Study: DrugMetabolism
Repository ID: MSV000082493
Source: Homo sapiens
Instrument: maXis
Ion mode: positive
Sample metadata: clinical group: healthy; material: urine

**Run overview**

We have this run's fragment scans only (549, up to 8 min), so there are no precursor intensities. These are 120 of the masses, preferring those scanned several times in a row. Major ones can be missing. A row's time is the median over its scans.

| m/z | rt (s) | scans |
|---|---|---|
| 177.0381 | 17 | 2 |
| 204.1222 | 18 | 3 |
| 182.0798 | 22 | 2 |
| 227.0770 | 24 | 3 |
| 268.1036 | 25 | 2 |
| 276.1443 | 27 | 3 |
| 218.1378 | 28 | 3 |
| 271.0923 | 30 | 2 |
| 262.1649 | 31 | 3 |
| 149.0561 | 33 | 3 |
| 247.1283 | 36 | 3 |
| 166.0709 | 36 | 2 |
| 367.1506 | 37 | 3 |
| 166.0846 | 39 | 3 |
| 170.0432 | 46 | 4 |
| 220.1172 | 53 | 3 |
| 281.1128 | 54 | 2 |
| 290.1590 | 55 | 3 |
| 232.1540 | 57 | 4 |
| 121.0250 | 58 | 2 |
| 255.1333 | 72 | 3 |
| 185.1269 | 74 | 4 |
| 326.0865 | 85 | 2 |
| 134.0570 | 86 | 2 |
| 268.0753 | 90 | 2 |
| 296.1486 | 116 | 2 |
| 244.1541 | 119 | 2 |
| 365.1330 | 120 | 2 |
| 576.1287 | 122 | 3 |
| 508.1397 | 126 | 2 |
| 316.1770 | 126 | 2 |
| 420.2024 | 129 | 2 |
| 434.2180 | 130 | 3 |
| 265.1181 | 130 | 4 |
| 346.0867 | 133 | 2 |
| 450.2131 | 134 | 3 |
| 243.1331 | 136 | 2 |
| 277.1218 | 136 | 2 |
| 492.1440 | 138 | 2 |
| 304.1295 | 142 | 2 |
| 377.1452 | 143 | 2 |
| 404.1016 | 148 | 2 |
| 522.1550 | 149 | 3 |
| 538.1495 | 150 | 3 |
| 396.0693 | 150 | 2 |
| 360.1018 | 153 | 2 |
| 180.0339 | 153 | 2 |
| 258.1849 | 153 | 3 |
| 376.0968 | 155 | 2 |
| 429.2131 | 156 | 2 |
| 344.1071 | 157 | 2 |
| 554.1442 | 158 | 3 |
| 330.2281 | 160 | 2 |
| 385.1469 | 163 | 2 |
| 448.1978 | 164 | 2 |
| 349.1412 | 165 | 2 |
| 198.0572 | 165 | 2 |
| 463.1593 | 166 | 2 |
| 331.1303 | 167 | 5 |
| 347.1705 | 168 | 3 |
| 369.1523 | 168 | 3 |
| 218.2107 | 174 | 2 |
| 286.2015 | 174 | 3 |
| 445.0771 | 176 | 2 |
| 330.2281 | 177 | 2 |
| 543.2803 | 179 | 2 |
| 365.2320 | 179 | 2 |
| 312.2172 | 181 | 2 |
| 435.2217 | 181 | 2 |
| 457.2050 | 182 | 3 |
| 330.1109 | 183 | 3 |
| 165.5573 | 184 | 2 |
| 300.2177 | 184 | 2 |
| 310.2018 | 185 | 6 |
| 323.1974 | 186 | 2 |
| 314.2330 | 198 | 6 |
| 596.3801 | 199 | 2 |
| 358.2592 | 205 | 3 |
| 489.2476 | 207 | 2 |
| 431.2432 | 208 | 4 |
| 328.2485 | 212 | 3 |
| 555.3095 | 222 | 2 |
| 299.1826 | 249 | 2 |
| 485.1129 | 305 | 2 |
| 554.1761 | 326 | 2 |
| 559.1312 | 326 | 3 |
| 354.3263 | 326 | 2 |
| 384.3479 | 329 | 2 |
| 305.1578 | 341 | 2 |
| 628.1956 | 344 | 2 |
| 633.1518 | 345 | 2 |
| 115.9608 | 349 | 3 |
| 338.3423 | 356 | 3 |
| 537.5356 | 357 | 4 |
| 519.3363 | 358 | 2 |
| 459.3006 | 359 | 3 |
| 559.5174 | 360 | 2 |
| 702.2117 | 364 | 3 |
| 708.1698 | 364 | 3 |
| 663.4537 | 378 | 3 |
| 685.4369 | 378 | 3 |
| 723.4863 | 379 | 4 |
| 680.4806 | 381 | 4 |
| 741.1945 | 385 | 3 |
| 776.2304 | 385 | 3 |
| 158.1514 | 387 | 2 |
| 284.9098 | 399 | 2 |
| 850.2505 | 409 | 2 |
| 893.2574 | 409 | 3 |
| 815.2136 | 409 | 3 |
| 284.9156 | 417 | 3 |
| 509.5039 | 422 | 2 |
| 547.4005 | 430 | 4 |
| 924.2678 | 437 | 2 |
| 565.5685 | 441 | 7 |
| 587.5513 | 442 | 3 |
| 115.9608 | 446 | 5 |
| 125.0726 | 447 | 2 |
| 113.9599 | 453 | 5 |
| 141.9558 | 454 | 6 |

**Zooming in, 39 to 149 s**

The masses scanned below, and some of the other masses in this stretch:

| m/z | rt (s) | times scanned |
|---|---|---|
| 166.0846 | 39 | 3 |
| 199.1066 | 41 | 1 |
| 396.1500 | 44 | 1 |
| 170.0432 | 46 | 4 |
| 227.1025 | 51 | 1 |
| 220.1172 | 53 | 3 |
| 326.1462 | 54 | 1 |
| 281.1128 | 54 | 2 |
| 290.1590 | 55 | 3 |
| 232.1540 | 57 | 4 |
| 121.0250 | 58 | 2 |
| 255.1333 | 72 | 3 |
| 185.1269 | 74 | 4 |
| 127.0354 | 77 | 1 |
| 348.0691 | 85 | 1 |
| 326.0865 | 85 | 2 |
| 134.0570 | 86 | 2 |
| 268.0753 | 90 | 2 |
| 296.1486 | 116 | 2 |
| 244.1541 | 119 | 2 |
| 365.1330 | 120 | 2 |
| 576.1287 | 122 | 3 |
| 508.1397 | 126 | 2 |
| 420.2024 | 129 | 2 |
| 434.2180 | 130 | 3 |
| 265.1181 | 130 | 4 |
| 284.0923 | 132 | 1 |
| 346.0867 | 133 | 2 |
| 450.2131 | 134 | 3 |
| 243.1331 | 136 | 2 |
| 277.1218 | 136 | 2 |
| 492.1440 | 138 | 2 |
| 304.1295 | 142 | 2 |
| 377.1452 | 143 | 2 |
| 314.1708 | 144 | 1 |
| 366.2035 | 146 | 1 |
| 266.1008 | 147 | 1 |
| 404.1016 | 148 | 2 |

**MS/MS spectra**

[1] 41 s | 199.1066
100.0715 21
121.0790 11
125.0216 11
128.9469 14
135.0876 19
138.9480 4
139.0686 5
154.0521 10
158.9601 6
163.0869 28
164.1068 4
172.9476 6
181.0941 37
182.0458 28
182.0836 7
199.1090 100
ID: Composition C9H15N2O3+; not identified further. This scan alone may not settle the call.

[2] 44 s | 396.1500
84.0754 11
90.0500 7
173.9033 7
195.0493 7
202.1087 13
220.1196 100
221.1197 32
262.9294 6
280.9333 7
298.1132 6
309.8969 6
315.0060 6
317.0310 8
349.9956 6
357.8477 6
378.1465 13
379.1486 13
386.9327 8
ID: Composition C15H26NO11+; not identified further. This scan alone may not settle the call.

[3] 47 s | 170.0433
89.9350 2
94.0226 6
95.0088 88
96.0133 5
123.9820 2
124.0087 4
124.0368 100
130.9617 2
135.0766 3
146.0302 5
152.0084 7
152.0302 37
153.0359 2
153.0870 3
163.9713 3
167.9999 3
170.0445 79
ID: Ion formula probably C7H8NO4+. This scan alone may not settle the call.

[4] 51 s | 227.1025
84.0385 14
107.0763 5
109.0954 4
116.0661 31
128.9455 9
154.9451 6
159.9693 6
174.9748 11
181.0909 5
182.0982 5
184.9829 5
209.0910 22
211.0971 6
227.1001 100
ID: Ion C10H15N2O4+, likely [M+H]+ of C10H14N2O4; structure open.

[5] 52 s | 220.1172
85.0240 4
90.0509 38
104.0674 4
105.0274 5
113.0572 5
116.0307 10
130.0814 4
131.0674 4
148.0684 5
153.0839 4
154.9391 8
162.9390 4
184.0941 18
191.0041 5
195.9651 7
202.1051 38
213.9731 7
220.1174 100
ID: Tentatively pantothenic acid, CC(C)(CO)C(O)C(=O)NCCC(=O)O or a related isomer (C9H17NO5, [M+H]+).

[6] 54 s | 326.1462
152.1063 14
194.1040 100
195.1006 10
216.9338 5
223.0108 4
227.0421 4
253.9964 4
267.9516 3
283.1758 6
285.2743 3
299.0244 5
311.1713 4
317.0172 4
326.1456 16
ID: Tentatively CCCNc1nc2c(ncn2C2OC(CO)C(O)C2O)c(=O)[nH]1 or a related isomer (C13H19N5O5, [M+H]+).
Peaks:
  m/z 152.1063 C9H14NO+
  m/z 326.1456 C13H20N5O5+ (precursor)

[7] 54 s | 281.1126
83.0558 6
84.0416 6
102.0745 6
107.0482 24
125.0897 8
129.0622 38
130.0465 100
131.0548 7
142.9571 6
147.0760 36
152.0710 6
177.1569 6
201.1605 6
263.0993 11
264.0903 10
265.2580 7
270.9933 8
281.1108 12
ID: Composition C13H17N2O5+; not identified further. This scan alone may not settle the call.

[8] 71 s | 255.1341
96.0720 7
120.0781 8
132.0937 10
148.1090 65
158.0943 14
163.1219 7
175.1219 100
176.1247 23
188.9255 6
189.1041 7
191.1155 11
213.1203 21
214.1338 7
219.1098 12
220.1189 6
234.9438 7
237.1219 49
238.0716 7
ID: Tentatively pyrraline, NC(CCCCn1c(C=O)ccc1CO)C(=O)O (C12H18N2O4, [M+H]+). Class: Carboxylic acids and derivatives.
Possible structures for C12H18N2O4 [M+H]+ (probability):
  0.63 pyrraline, NC(CCCCn1c(C=O)ccc1CO)C(=O)O
  0.03 NCCCCC(C(=O)O)n1c(C=O)ccc1CO (in silico)
  0.34 none of these
Peaks:
  m/z 158.0943 C11H12N+
  m/z 163.1219 C10H15N2+ (loss of C2H4O4)
  m/z 175.1219 C11H15N2+ (loss of CH4O4)
  m/z 191.1155 C11H15N2O+ (loss of CH2O2 + H2O)
  m/z 213.1203 C10H17N2O3+ (loss of C2H2O)
  m/z 219.1098 C12H15N2O2+ (loss of 2 H2O)
  m/z 237.1219 C12H17N2O3+ (loss of H2O)

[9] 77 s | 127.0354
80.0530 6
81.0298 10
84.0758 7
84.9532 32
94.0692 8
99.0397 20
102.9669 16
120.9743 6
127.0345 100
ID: Precursor loses CO to 99.0397, CH2O2 to 81.0298. No confident formula. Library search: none.

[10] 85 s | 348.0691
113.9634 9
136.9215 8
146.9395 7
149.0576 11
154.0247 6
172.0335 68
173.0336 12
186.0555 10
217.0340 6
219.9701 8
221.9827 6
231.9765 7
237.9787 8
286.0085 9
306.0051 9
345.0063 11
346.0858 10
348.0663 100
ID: Ion formula probably C14H15NNaO8+. This ion alone may not settle the call.
Peaks:
  m/z 154.0247 C8H5NNaO+
  m/z 186.0555 C11H8NO2+
  m/z 217.0340 C8H9O7+
  m/z 348.0663 C14H15NNaO8+ (precursor)

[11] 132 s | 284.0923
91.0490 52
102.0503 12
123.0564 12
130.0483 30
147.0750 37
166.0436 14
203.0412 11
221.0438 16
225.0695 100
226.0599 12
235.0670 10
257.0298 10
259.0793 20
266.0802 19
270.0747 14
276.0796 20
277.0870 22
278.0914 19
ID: Precursor loses H2O to 266.0802. No confident formula. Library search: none.

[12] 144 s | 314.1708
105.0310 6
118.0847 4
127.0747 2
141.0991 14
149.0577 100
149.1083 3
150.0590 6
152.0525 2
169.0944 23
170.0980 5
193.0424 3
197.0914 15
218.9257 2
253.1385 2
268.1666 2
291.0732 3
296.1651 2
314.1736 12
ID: Ion formula probably C14H24N3O5+. This ion alone may not settle the call.
Peaks:
  m/z 197.0914 C9H13N2O3+

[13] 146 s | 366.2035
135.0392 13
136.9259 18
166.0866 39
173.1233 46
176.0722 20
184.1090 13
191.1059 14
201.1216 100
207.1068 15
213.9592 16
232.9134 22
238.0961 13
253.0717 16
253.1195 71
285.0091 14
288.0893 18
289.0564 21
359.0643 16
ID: Tentatively Leu-Ser-Phe, CC(C)CC(N)C(=O)NC(CO)C(=O)NC(Cc1ccccc1)C(=O)O or a related isomer (C18H27N3O5, [M+H]+). Class: Polypeptides. This scan alone may not settle the call.
Possible structures for C18H27N3O5 [M+H]+ (probability):
  0.26 Leu-Ser-Phe, CC(C)CC(N)C(=O)NC(CO)C(=O)NC(Cc1ccccc1)C(=O)O
  0.08 Ile-Ser-Phe, CCC(C)C(N)C(=O)NC(CO)C(=O)NC(Cc1ccccc1)C(=O)O
  0.66 none of these
Peaks:
  m/z 135.0392 C3H7N2O4+
  m/z 166.0866 C9H12NO2+
  m/z 191.1059 C12H15O2+
  m/z 201.1216 C9H17N2O3+

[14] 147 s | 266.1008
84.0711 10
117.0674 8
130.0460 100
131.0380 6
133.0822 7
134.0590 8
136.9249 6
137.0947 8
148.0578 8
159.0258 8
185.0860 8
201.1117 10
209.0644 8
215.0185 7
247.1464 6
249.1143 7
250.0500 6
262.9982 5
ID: Composition C13H16NO5+; not identified further. This scan alone may not settle the call. Some main peaks are unassigned, so the spectrum may be mixed.

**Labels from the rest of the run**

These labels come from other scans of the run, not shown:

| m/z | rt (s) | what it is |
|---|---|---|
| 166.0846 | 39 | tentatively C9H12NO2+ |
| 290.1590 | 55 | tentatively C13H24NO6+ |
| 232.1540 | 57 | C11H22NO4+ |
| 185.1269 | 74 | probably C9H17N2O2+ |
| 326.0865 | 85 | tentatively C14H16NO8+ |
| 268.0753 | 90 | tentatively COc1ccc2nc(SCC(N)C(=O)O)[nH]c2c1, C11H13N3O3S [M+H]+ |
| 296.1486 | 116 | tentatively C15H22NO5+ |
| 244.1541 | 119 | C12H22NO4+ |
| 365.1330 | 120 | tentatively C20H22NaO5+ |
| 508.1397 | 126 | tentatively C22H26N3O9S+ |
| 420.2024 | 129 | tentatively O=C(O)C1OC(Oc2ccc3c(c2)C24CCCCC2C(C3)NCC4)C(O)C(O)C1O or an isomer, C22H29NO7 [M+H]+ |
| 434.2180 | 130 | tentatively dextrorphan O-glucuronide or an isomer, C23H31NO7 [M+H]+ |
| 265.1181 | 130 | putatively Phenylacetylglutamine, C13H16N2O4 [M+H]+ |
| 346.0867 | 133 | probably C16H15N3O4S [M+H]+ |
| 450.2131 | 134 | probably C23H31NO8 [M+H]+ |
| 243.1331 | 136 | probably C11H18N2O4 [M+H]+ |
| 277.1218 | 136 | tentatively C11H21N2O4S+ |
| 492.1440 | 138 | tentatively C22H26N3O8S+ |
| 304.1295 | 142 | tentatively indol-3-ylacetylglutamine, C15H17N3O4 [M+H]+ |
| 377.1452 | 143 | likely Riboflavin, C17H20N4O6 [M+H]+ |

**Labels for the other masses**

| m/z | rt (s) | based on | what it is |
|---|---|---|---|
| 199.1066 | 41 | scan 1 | probably C9H15N2O3+ |
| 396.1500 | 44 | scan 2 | probably C15H26NO11+ |
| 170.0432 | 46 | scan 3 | tentatively C7H8NO4+ |
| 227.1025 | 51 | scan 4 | probably C10H14N2O4 [M+H]+ |
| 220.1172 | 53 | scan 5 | tentatively pantothenic acid or an isomer, C9H17NO5 [M+H]+ |
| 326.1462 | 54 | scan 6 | tentatively CCCNc1nc2c(ncn2C2OC(CO)C(O)C2O)c(=O)[nH]1 or an isomer, C13H19N5O5 [M+H]+ |
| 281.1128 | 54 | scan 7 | probably C13H17N2O5+ |
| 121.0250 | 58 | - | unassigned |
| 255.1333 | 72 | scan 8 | tentatively pyrraline, C12H18N2O4 [M+H]+ |
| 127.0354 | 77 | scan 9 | unassigned |
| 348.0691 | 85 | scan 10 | tentatively C14H15NNaO8+ |
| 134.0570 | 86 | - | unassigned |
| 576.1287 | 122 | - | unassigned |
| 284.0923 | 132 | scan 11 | unassigned |
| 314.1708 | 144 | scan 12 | tentatively C14H24N3O5+ |
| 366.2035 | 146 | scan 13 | tentatively Leu-Ser-Phe or an isomer, C18H27N3O5 [M+H]+ |
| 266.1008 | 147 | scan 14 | probably C13H16NO5+ (the spectrum may be mixed) |
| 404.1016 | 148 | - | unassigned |